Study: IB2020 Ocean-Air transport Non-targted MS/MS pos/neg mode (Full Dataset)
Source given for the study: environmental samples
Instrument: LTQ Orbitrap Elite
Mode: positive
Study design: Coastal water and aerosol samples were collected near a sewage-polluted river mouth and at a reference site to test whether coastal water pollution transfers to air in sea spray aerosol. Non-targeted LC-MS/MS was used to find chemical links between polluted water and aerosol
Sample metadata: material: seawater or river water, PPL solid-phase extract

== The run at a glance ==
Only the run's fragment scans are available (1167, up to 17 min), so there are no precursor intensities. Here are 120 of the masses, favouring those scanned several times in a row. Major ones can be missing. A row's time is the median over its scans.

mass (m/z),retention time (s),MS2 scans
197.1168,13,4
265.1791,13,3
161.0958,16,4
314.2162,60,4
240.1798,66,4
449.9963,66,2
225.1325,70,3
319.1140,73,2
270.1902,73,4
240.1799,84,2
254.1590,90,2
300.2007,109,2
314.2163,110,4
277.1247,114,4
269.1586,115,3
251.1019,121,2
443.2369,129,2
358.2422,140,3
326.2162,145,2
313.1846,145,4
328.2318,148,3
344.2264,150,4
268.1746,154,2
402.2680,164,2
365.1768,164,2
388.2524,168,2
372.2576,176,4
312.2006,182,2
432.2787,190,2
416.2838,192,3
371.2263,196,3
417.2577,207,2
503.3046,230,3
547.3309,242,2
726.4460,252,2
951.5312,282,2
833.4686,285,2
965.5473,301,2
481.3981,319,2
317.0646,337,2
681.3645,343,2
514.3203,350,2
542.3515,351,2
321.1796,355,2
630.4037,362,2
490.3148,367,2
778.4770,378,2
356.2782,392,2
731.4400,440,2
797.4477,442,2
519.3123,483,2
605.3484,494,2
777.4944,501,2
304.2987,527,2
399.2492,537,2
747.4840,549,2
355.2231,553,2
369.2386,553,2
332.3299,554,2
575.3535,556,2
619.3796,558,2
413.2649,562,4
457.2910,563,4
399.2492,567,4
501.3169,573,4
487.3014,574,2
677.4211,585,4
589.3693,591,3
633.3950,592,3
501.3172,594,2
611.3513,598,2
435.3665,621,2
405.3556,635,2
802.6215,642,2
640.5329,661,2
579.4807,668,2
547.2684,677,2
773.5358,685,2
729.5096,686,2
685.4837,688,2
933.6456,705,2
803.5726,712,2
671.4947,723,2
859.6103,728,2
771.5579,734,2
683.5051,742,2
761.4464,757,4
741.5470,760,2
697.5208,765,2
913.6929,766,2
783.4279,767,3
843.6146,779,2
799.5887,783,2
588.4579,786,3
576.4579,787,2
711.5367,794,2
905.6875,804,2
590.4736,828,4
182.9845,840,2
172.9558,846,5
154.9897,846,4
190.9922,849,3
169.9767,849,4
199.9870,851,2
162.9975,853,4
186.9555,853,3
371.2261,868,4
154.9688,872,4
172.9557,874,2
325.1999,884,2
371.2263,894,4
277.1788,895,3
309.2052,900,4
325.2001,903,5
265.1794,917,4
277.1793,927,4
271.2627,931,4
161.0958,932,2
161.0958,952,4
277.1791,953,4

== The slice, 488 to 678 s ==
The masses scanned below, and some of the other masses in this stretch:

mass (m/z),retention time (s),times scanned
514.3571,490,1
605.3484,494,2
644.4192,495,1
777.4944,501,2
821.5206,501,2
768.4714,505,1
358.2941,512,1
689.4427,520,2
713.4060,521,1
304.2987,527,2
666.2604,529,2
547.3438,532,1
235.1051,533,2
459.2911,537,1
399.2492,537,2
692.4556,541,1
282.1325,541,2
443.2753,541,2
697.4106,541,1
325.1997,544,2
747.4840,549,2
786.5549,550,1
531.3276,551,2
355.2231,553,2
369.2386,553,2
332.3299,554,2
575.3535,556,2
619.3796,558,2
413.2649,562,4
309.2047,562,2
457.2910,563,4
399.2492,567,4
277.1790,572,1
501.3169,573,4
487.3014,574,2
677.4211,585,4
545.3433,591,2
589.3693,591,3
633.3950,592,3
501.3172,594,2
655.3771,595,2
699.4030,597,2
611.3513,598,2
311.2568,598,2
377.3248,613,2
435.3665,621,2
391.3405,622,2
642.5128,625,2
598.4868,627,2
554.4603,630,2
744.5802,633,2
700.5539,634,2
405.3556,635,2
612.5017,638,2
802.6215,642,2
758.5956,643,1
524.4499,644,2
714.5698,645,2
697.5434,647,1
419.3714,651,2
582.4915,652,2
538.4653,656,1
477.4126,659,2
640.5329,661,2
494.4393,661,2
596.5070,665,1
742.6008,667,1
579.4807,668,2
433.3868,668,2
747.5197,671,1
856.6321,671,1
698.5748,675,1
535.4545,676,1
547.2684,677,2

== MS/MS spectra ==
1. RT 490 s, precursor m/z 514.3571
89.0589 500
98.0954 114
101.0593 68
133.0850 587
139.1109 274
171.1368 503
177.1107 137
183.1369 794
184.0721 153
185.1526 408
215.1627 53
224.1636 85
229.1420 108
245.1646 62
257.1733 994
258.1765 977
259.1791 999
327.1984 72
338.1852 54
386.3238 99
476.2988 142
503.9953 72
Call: C24H52NO10+; most likely C24H48O10 as [M+NH4]+. No structure assigned. Estimated probability 0.92. Class: Fatty Acyls.
Peak assignments: m/z 89.0589 C4H9O2+; m/z 101.0593 C5H9O2+; m/z 133.0850 C6H13O3+; m/z 139.1109 C9H15O+; m/z 171.1368 C10H19O2+; m/z 177.1107 C8H17O4+; m/z 183.1369 C11H19O2+; m/z 185.1526 C11H21O2+; m/z 215.1627 C12H23O3+; m/z 224.1636 C13H22NO2+; m/z 229.1420 C12H21O4+; m/z 257.1733 C14H25O4+; m/z 327.1984 C14H31O8+; m/z 386.3238 C22H44NO4+

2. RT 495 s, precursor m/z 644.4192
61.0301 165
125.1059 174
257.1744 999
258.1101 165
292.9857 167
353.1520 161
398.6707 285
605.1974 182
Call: Composition C30H62NO13+; not identified further. A better scan would help confirm this.

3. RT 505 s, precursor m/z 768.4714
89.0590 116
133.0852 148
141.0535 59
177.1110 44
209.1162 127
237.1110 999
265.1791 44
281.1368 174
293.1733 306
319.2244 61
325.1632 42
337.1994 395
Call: Fragments with one fitting formula: 141.0535 C7H9O3+, 133.0852 C6H13O3+, 89.0590 C4H9O2+.

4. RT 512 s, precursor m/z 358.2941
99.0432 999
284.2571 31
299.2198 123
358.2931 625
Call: C20H40NO4+; most likely C20H40NO4 as [M]+. No structure assigned. Estimated probability 0.74.
Candidates for C20H40NO4 [M]+, with the chance of each: CCCCCCCCCCCC(=O)OC(CC[N+](C)(C)C)CC(=O)O (in silico): 0.13; something else: 0.87
Peak assignments: m/z 99.0432 C5H7O2+; m/z 299.2198 C17H31O4+ (C3H9N lost); m/z 358.2931 C20H40NO4+ (precursor)

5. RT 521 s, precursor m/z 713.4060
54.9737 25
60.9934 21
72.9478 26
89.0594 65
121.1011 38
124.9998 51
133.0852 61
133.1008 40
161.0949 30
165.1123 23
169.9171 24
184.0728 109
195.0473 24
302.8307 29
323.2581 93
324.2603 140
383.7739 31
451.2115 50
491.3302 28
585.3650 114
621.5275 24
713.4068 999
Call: Fragments with one fitting formula: 165.1123 C8H13N4+, 133.1008 C10H13+, 133.0852 C6H13O3+, 89.0594 C4H9O2+. Commonly read as 133.0852 (polyethylene glycol unit), 89.0594 (polyethylene glycol unit), though other structures fit.

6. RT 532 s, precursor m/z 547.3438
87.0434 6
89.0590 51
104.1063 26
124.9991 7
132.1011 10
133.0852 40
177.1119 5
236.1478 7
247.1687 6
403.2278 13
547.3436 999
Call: Fragments with one fitting formula: 133.0852 C6H13O3+, 132.1011 C6H14NO2+, 104.1063 C5H14NO+, 89.0590 C4H9O2+, 87.0434 C4H7O2+. Commonly read as 133.0852 (polyethylene glycol unit), 104.1063 (choline), 89.0590 (polyethylene glycol unit), though other structures fit.

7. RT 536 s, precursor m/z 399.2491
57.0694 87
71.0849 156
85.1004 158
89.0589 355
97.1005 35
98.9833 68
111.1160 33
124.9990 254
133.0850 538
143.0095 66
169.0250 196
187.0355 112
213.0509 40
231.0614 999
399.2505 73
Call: Tentatively 2-[2-(2-dodecoxyethoxy)ethoxy]ethyl dihydrogen phosphate, CCCCCCCCCCCCOCCOCCOCCOP(=O)(O)O or a related isomer (C18H39O7P, [M+H]+). Estimated probability 0.51. Class: Organic phosphoric acids and derivatives.
Candidates for C18H39O7P [M+H]+, with the chance of each: 2-[2-(2-dodecoxyethoxy)ethoxy]ethyl dihydrogen phosphate, CCCCCCCCCCCCOCCOCCOCCOP(=O)(O)O: 0.39; something else: 0.61
Peak assignments: m/z 57.0694 C4H9+; m/z 71.0849 C5H11+; m/z 85.1004 C6H13+; m/z 89.0589 C4H9O2+; m/z 98.9833 H4O4P+; m/z 124.9990 C2H6O4P+; m/z 133.0850 C6H13O3+; m/z 143.0095 C2H8O5P+; m/z 169.0250 C4H10O5P+; m/z 187.0355 C4H12O6P+; m/z 231.0614 C6H16O7P+; m/z 399.2505 C18H40O7P+ (precursor)

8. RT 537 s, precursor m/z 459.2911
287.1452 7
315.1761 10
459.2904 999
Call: C22H44NaO8+; most likely C22H44O8 as [M+Na]+. No structure assigned. A better scan would help confirm this. Estimated probability 0.92.
Candidates for C22H44O8 [M+Na]+, with the chance of each: CCCCCCCC(=O)OCCOCCOCCOCCOCCOCCOCC: 0.21; CCCCC(CC)C(=O)OCCOCCOCCOCCOCCOCCOCC: 0.06; something else: 0.73
Peak assignments: m/z 287.1452 C12H24NaO6+; m/z 315.1761 C14H28NaO6+; m/z 459.2904 C22H44NaO8+ (precursor)

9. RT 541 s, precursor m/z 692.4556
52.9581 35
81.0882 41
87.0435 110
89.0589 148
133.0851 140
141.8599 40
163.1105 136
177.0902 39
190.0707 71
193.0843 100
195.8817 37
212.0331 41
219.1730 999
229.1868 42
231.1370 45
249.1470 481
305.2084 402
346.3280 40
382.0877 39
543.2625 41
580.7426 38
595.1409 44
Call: Ranked ion formulas (unconfirmed): C35H66NO12+ 0.67. The first would be C35H62O12 as [M+NH4]+. Assuming C35H66NO12+: assigned product ions: 305.2084 C19H29O3+, 249.1470 C15H21O3+, 231.1370 C15H19O2+, 219.1730 C15H23O+, 193.0843 C11H13O3+, 163.1105 C11H15O+, 133.0851 C6H13O3+, 89.0589 C4H9O2+, 87.0435 C4H7O2+.

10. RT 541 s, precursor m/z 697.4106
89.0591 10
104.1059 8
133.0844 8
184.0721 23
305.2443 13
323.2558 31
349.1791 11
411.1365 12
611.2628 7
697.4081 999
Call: Fragments with one fitting formula: 104.1059 C5H14NO+, 89.0591 C4H9O2+. Commonly read as 104.1059 (choline), 89.0591 (polyethylene glycol unit), though other structures fit.

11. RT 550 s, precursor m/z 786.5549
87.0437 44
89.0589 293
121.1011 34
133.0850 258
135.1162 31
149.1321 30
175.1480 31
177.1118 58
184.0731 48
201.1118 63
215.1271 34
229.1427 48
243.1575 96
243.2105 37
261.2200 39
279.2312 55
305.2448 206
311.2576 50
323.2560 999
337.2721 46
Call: Fragments with one fitting formula: 133.0850 C6H13O3+, 89.0589 C4H9O2+. Commonly read as 133.0850 (polyethylene glycol unit), 89.0589 (polyethylene glycol unit), though other structures fit.

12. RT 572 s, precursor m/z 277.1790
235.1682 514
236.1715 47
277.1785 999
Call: C17H25O3+; most likely C17H24O3 as [M+H]+. No structure assigned. Estimated probability 0.73.
Candidates for C17H24O3 [M+H]+, with the chance of each: (3,6-ditert-butyl-2-formylphenyl) acetate, CC(=O)Oc1c(C(C)(C)C)ccc(C(C)(C)C)c1C=O: 0.09; (2,6-ditert-butyl-4-formylphenyl) acetate, CC(=O)Oc1c(C(C)(C)C)cc(C=O)cc1C(C)(C)C: 0.04; CC(=O)OC=C1C=C(C(C)(C)C)C(=O)C(C(C)(C)C)=C1: 0.03; something else: 0.84
Peak assignments: m/z 235.1682 C15H23O2+ (C2H2O lost); m/z 277.1785 C17H25O3+ (precursor)

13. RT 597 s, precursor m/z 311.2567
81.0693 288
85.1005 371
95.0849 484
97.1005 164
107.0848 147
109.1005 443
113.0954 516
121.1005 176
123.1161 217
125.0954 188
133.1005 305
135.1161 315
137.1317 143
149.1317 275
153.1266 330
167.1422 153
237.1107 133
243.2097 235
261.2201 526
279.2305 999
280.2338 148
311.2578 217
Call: C19H35O3+; most likely C19H34O3 as [M+H]+. No structure assigned. Estimated probability 0.92. Class: Fatty Acyls.
Peak assignments: m/z 81.0693 C6H9+; m/z 85.1005 C6H13+; m/z 95.0849 C7H11+; m/z 97.1005 C7H13+; m/z 107.0848 C8H11+; m/z 109.1005 C8H13+; m/z 113.0954 C7H13O+; m/z 121.1005 C9H13+; m/z 123.1161 C9H15+; m/z 125.0954 C8H13O+; m/z 133.1005 C10H13+; m/z 135.1161 C10H15+; m/z 137.1317 C10H17+; m/z 149.1317 C11H17+; m/z 153.1266 C10H17O+; m/z 167.1422 C11H19O+; m/z 243.2097 C18H27+; m/z 261.2201 C18H29O+; m/z 279.2305 C18H31O2+ (CH4O lost); m/z 311.2578 C19H35O3+ (precursor)

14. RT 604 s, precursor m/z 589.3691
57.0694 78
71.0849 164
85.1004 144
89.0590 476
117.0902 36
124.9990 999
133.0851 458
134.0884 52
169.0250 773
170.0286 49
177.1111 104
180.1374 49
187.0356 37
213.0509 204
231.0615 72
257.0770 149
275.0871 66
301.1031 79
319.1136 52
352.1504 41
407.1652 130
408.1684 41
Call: C27H58O11P+; most likely C27H57O11P as [M+H]+. No structure assigned. Estimated probability 0.80. Class: Organic phosphoric acids and derivatives.
Candidates for C27H57O11P [M+H]+, with the chance of each: CCCCCCCCCCCCCOCCOCCOCCOCCOCCOCCOCCOP(=O)(O)O (in silico): 0.06; CC(C)CCCCCCCCCCOCCOCCOCCOCCOCCOCCOCCOP(=O)(O)O (in silico): 0.04; something else: 0.90
Peak assignments: m/z 57.0694 C4H9+; m/z 71.0849 C5H11+; m/z 85.1004 C6H13+; m/z 89.0590 C4H9O2+; m/z 124.9990 C2H6O4P+; m/z 133.0851 C6H13O3+; m/z 169.0250 C4H10O5P+; m/z 177.1111 C8H17O4+; m/z 213.0509 C6H14O6P+; m/z 231.0615 C6H16O7P+; m/z 257.0770 C8H18O7P+; m/z 275.0871 C8H20O8P+; m/z 301.1031 C10H22O8P+; m/z 319.1136 C10H24O9P+; m/z 407.1652 C14H32O11P+

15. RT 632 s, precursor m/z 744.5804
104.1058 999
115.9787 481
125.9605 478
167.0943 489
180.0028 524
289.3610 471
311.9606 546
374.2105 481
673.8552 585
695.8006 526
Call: Best ion formula, uncertain: C38H82NO12+. A better scan would help confirm this.

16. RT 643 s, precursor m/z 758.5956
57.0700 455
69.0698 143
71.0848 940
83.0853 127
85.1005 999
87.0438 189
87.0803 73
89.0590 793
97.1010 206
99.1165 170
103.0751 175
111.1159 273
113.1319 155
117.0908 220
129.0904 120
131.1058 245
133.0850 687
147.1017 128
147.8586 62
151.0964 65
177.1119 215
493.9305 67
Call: Tentatively CCCCCCCCCCCCCCCCCOCCOCCOCCOCCOCCOCCOCCOCCOCCOCCOCCO or a related isomer (C39H80O12, [M+NH4]+). Estimated probability 0.52. Class: Organooxygen compounds.
Peak assignments: m/z 57.0700 C4H9+; m/z 69.0698 C5H9+; m/z 71.0848 C5H11+; m/z 83.0853 C6H11+; m/z 85.1005 C6H13+; m/z 87.0438 C4H7O2+; m/z 87.0803 C5H11O+; m/z 89.0590 C4H9O2+; m/z 97.1010 C7H13+; m/z 99.1165 C7H15+; m/z 103.0751 C5H11O2+; m/z 111.1159 C8H15+; m/z 113.1319 C8H17+; m/z 117.0908 C6H13O2+; m/z 129.0904 C7H13O2+; m/z 131.1058 C7H15O2+; m/z 133.0850 C6H13O3+; m/z 151.0964 C6H15O4+; m/z 177.1119 C8H17O4+

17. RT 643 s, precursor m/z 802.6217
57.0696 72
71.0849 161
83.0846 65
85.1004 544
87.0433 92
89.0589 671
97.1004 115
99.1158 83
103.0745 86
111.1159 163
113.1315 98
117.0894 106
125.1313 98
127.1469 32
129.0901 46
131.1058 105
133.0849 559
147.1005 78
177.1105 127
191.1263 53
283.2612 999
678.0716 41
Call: C41H88NO13+; most likely C41H84O13 as [M+NH4]+. No structure assigned. Estimated probability 0.90. Class: Organooxygen compounds.
Peak assignments: m/z 57.0696 C4H9+; m/z 71.0849 C5H11+; m/z 83.0846 C6H11+; m/z 85.1004 C6H13+; m/z 87.0433 C4H7O2+; m/z 89.0589 C4H9O2+; m/z 97.1004 C7H13+; m/z 99.1158 C7H15+; m/z 103.0745 C5H11O2+; m/z 111.1159 C8H15+; m/z 113.1315 C8H17+; m/z 117.0894 C6H13O2+; m/z 125.1313 C9H17+; m/z 129.0901 C7H13O2+; m/z 131.1058 C7H15O2+; m/z 133.0849 C6H13O3+; m/z 147.1005 C7H15O3+; m/z 177.1105 C8H17O4+; m/z 191.1263 C9H19O4+; m/z 283.2612 C18H35O2+

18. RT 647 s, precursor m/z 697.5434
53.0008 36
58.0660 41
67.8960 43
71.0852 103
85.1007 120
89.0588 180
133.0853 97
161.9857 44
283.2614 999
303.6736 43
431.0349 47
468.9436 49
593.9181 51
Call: C37H77O11+; most likely C37H76O11 as [M+H]+. No structure assigned. Estimated probability 0.90. Class: Organooxygen compounds.
Peak assignments: m/z 71.0852 C5H11+; m/z 85.1007 C6H13+; m/z 283.2614 C18H35O2+

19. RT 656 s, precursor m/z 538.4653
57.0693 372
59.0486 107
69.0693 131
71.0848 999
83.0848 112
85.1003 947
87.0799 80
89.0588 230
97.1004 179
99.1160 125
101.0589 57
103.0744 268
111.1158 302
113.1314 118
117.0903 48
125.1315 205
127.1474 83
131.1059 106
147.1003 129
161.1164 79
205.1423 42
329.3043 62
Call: C29H64NO7+; most likely C29H60O7 as [M+NH4]+. No structure assigned. Estimated probability 0.90. Class: Organooxygen compounds.
Peak assignments: m/z 57.0693 C4H9+; m/z 59.0486 C3H7O+; m/z 69.0693 C5H9+; m/z 71.0848 C5H11+; m/z 83.0848 C6H11+; m/z 85.1003 C6H13+; m/z 87.0799 C5H11O+; m/z 97.1004 C7H13+; m/z 99.1160 C7H15+; m/z 101.0589 C5H9O2+; m/z 103.0744 C5H11O2+; m/z 111.1158 C8H15+; m/z 113.1314 C8H17+; m/z 117.0903 C6H13O2+; m/z 125.1315 C9H17+; m/z 127.1474 C9H19+; m/z 131.1059 C7H15O2+; m/z 147.1003 C7H15O3+; m/z 161.1164 C8H17O3+; m/z 205.1423 C10H21O4+

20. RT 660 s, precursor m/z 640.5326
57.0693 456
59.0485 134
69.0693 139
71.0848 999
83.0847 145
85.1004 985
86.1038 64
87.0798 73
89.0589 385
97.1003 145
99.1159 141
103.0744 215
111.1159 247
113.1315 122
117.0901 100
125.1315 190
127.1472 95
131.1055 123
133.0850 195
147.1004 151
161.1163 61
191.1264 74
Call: C34H74NO9+; most likely C34H70O9 as [M+NH4]+. No structure assigned. Estimated probability 0.96. Class: Organooxygen compounds.
Candidates for C34H70O9 [M+NH4]+, with the chance of each: CCCCCCCCCCCCCOCC(C)OCC(C)OCC(C)OCC(C)OCC(C)OCCOCCOCCO: 0.22; CCCCCCCCCCCCOCC(C)OCC(C)OCC(C)OCC(C)OCC(C)OCC(C)OCCOCCO: 0.06; CCCCCCCCCCCCCCOCC(C)OCC(C)OCC(C)OCC(C)OCCOCCOCCOCCO: 0.04; something else: 0.68
Peak assignments: m/z 57.0693 C4H9+; m/z 59.0485 C3H7O+; m/z 69.0693 C5H9+; m/z 71.0848 C5H11+; m/z 83.0847 C6H11+; m/z 85.1004 C6H13+; m/z 87.0798 C5H11O+; m/z 97.1003 C7H13+; m/z 99.1159 C7H15+; m/z 103.0744 C5H11O2+; m/z 111.1159 C8H15+; m/z 113.1315 C8H17+; m/z 117.0901 C6H13O2+; m/z 125.1315 C9H17+; m/z 127.1472 C9H19+; m/z 131.1055 C7H15O2+; m/z 147.1004 C7H15O3+; m/z 161.1163 C8H17O3+; m/z 191.1264 C9H19O4+

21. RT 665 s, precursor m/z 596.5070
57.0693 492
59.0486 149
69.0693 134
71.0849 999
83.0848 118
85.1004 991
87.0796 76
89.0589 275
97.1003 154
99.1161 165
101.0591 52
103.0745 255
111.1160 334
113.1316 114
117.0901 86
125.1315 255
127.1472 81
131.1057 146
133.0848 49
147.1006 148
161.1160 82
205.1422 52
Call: Tentatively CCCCCCCCCCCCCOCC(C)OCC(C)OCC(C)OCC(C)OCC(C)OCCOCCO or a related isomer (C32H66O8, [M+NH4]+). Estimated probability 0.52. Class: Organooxygen compounds.
Candidates for C32H66O8 [M+NH4]+, with the chance of each: CCCCCCCCCCCCCOCC(C)OCC(C)OCC(C)OCC(C)OCC(C)OCCOCCO: 0.25; CCCCCCCCCCCCCCOCC(C)OCC(C)OCC(C)OCC(C)OCCOCCOCCO: 0.03; something else: 0.72
Peak assignments: m/z 57.0693 C4H9+; m/z 59.0486 C3H7O+; m/z 69.0693 C5H9+; m/z 71.0849 C5H11+; m/z 83.0848 C6H11+; m/z 85.1004 C6H13+; m/z 87.0796 C5H11O+; m/z 97.1003 C7H13+; m/z 99.1161 C7H15+; m/z 101.0591 C5H9O2+; m/z 103.0745 C5H11O2+; m/z 111.1160 C8H15+; m/z 113.1316 C8H17+; m/z 117.0901 C6H13O2+; m/z 125.1315 C9H17+; m/z 127.1472 C9H19+; m/z 131.1057 C7H15O2+; m/z 147.1006 C7H15O3+; m/z 161.1160 C8H17O3+; m/z 205.1422 C10H21O4+

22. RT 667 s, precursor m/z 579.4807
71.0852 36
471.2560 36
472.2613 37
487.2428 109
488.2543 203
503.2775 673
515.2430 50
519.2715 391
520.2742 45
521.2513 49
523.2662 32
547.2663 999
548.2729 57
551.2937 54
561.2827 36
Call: Composition C32H67O8+; not identified further. Another ion of the same compound would help confirm this. Some main peaks are unassigned, so the spectrum may be mixed.

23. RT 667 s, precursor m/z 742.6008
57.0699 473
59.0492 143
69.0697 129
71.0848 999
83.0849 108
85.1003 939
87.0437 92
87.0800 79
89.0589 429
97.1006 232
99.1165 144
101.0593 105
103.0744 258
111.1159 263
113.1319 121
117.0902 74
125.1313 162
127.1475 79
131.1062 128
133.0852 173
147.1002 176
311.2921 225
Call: Tentatively CCCCCCCCCCCCCOCC(C)OCC(C)OCC(C)OCC(C)OCC(C)OCC(C)OCCOCCOCCOCCO or a related isomer (C39H80O11, [M+NH4]+). Estimated probability 0.52. Class: Organooxygen compounds.
Candidates for C39H80O11 [M+NH4]+, with the chance of each: CCCCCCCCCCCCCOCC(C)OCC(C)OCC(C)OCC(C)OCC(C)OCC(C)OCCOCCOCCOCCO: 0.10; CCCCCCCCCCCCCCCOCC(C)OCC(C)OCC(C)OCC(C)OCCOCCOCCOCCOCCOCCO: 0.04; CCCCCCCCCCCCCCOCC(C)OCC(C)OCC(C)OCC(C)OCC(C)OCCOCCOCCOCCOCCO: 0.04; something else: 0.82
Peak assignments: m/z 57.0699 C4H9+; m/z 59.0492 C3H7O+; m/z 69.0697 C5H9+; m/z 71.0848 C5H11+; m/z 83.0849 C6H11+; m/z 85.1003 C6H13+; m/z 87.0437 C4H7O2+; m/z 87.0800 C5H11O+; m/z 97.1006 C7H13+; m/z 99.1165 C7H15+; m/z 101.0593 C5H9O2+; m/z 103.0744 C5H11O2+; m/z 111.1159 C8H15+; m/z 113.1319 C8H17+; m/z 117.0902 C6H13O2+; m/z 125.1313 C9H17+; m/z 127.1475 C9H19+; m/z 131.1062 C7H15O2+; m/z 147.1002 C7H15O3+; m/z 311.2921 C20H39O2+

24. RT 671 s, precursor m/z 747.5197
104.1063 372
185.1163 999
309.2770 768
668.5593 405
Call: C38H76NaO12+; most likely C38H76O12 as [M+Na]+. No structure assigned. Another ion of the same compound would help confirm this. Estimated probability 0.81.
Peak assignments: m/z 185.1163 C10H17O3+; m/z 309.2770 C20H37O2+

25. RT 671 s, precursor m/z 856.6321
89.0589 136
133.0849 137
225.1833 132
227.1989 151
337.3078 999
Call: C44H90NO14+; most likely C44H86O14 as [M+NH4]+. No structure assigned. A better scan would help confirm this. Estimated probability 0.78.
Candidates for C44H86O14 [M+NH4]+, with the chance of each: CCCCCCCCCCCC(=O)OCCOCCOCCOCCOCCOCCOCCOCCOCCOCCOCCOC(=O)CCCCCCCCC: 0.18; CCCCCCCCCCCCCC(=O)OCCOCCOCCOCCOCCOCCOCCOCCOCCOCCOCCOC(=O)CCCCCCC (in silico): 0.12; something else: 0.70
Peak assignments: m/z 89.0589 C4H9O2+; m/z 133.0849 C6H13O3+; m/z 225.1833 C14H25O2+; m/z 227.1989 C14H27O2+; m/z 337.3078 C22H41O2+

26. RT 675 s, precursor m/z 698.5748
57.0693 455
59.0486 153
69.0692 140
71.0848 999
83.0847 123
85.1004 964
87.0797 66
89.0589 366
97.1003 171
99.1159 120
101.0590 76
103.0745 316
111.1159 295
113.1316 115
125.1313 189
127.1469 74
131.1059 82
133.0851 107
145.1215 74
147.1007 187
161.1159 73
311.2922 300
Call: Tentatively CCCCCCCCCCCCCCOCC(C)OCC(C)OCC(C)OCC(C)OCC(C)OCCOCCOCCOCCO or a related isomer (C37H76O10, [M+NH4]+). Estimated probability 0.52. Class: Organooxygen compounds.
Peak assignments: m/z 57.0693 C4H9+; m/z 59.0486 C3H7O+; m/z 69.0692 C5H9+; m/z 71.0848 C5H11+; m/z 83.0847 C6H11+; m/z 85.1004 C6H13+; m/z 87.0797 C5H11O+; m/z 97.1003 C7H13+; m/z 99.1159 C7H15+; m/z 101.0590 C5H9O2+; m/z 103.0745 C5H11O2+; m/z 111.1159 C8H15+; m/z 113.1316 C8H17+; m/z 125.1313 C9H17+; m/z 127.1469 C9H19+; m/z 131.1059 C7H15O2+; m/z 145.1215 C8H17O2+; m/z 147.1007 C7H15O3+; m/z 161.1159 C8H17O3+; m/z 311.2922 C20H39O2+

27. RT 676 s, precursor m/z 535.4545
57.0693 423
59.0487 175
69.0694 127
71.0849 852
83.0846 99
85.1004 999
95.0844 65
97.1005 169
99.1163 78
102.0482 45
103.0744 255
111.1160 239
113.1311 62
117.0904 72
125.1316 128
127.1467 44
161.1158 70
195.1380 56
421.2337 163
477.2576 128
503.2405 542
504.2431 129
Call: Best ion formula, uncertain: C30H63O7+. Another ion of the same compound would help confirm this. Estimated probability 0.60.
Peak assignments: m/z 57.0693 C4H9+; m/z 59.0487 C3H7O+; m/z 69.0694 C5H9+; m/z 71.0849 C5H11+; m/z 83.0846 C6H11+; m/z 85.1004 C6H13+; m/z 95.0844 C7H11+; m/z 97.1005 C7H13+; m/z 99.1163 C7H15+; m/z 103.0744 C5H11O2+; m/z 111.1160 C8H15+; m/z 113.1311 C8H17+; m/z 117.0904 C6H13O2+; m/z 125.1316 C9H17+; m/z 127.1467 C9H19+; m/z 161.1158 C8H17O3+

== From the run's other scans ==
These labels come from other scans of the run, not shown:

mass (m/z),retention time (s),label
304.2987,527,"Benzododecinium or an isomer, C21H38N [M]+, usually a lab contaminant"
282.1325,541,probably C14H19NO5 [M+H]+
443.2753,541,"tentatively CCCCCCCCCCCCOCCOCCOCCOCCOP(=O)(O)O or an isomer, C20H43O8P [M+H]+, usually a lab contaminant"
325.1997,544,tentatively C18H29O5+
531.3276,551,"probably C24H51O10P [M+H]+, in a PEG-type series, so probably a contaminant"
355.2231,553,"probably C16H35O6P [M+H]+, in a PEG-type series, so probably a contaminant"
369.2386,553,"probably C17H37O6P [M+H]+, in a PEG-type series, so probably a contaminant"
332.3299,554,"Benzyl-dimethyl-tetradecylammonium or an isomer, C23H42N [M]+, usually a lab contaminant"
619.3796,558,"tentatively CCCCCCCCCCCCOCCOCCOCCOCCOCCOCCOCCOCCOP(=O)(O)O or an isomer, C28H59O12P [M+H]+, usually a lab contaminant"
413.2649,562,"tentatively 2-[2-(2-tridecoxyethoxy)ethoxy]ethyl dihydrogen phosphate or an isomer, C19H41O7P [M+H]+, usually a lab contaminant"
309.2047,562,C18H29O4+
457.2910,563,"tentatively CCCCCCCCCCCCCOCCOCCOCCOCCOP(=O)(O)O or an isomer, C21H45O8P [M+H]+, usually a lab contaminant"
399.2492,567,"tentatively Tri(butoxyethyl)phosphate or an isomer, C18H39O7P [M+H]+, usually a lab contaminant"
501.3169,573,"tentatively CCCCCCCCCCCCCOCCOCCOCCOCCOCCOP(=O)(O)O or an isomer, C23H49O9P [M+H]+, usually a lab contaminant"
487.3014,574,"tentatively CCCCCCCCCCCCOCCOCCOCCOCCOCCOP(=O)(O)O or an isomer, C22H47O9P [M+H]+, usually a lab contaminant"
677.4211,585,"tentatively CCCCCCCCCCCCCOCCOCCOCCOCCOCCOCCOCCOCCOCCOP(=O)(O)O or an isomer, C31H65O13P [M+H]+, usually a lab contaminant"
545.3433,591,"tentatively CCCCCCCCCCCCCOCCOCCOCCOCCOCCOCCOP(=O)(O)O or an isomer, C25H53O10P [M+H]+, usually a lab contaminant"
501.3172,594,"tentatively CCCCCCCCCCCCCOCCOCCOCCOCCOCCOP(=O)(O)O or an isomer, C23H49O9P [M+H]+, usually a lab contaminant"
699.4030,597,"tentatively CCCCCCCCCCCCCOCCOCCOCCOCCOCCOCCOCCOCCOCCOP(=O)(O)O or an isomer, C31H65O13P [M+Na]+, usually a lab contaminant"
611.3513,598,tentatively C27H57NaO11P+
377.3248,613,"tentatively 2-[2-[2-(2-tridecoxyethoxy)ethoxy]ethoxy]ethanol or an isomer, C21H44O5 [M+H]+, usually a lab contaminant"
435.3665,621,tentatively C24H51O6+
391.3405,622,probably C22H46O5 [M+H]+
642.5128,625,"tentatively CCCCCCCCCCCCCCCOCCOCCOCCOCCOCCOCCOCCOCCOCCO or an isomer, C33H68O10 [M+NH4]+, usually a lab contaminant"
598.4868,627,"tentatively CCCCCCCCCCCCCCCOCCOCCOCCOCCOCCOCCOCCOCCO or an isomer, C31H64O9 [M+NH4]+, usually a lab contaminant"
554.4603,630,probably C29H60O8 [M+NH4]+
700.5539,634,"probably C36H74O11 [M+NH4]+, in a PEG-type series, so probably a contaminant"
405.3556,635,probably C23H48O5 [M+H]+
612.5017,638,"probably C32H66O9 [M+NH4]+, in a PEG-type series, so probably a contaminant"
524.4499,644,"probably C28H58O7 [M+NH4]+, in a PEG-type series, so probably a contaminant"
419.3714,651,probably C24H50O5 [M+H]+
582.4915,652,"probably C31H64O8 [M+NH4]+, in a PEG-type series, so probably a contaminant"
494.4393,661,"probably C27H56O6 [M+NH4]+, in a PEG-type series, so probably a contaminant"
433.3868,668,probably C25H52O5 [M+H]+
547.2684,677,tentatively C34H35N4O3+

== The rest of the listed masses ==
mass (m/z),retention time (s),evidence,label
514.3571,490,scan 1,probably C24H48O10 [M+NH4]+
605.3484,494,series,"probably a PEG-type polymer or detergent, in a series 44.026 Da apart in neutral mass"
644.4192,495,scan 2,probably C30H62NO13+
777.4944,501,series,"probably a PEG-type polymer or detergent, in a series 44.026 Da apart in neutral mass"
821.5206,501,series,"probably a PEG-type polymer or detergent, in a series 44.026 Da apart in neutral mass"
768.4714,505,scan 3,no label
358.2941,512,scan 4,probably C20H40NO4 [M]+
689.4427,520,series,"probably a PEG-type polymer or detergent, in a series 44.026 Da apart in neutral mass"
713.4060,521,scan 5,no label
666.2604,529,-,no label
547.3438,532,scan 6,no label
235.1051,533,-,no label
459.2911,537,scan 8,probably C22H44O8 [M+Na]+
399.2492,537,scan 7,"tentatively 2-[2-(2-dodecoxyethoxy)ethoxy]ethyl dihydrogen phosphate or an isomer, C18H39O7P [M+H]+, usually a lab contaminant"
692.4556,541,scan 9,no label
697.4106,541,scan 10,no label
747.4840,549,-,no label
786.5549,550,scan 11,no label
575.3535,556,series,"probably a PEG-type polymer or detergent, in a series 44.026 Da apart in neutral mass"
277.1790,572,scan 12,probably C17H24O3 [M+H]+
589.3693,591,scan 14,"probably C27H57O11P [M+H]+, in a PEG-type series, so probably a contaminant"
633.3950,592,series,"probably a PEG-type polymer or detergent, in a series 44.026 Da apart in neutral mass"
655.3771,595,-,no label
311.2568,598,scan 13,probably C19H34O3 [M+H]+
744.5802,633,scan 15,"tentatively C38H82NO12+, in a PEG-type series, so probably a contaminant"
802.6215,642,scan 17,"probably C41H84O13 [M+NH4]+, in a PEG-type series, so probably a contaminant"
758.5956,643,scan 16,"tentatively CCCCCCCCCCCCCCCCCOCCOCCOCCOCCOCCOCCOCCOCCOCCOCCOCCO or an isomer, C39H80O12 [M+NH4]+, usually a lab contaminant"
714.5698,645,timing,probably [M+NH4]+ of the molecule that gives 697.5434 (C37H76O11)
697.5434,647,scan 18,probably C37H76O11 [M+H]+
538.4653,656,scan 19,"probably C29H60O7 [M+NH4]+, in a PEG-type series, so probably a contaminant"
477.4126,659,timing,"probably [M+H]+ of the molecule that gives 494.4393 (C27H56O6), in a PEG-type series, so probably a contaminant"
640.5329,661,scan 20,probably C34H70O9 [M+NH4]+
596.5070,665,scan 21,"tentatively CCCCCCCCCCCCCOCC(C)OCC(C)OCC(C)OCC(C)OCC(C)OCCOCCO or an isomer, C32H66O8 [M+NH4]+, usually a lab contaminant"
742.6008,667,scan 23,"tentatively CCCCCCCCCCCCCOCC(C)OCC(C)OCC(C)OCC(C)OCC(C)OCC(C)OCCOCCOCCOCCO or an isomer, C39H80O11 [M+NH4]+, usually a lab contaminant"
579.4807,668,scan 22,probably C32H67O8+ (the spectrum may be mixed)
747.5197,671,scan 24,probably C38H76O12 [M+Na]+
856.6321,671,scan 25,probably C44H86O14 [M+NH4]+
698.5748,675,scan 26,"tentatively CCCCCCCCCCCCCCOCC(C)OCC(C)OCC(C)OCC(C)OCC(C)OCCOCCOCCOCCO or an isomer, C37H76O10 [M+NH4]+, usually a lab contaminant"
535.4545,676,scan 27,tentatively C30H63O7+

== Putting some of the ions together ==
- At 647 s, 2 masses probably come from one molecule, C37H76O11: 697.5434 [M+H]+ and 714.5698 [M+NH4]+.
- At 661 s, 2 masses probably come from one molecule, C27H56O6, in a PEG-type series, so probably a contaminant: 494.4393 [M+NH4]+ and 477.4126 [M+H]+.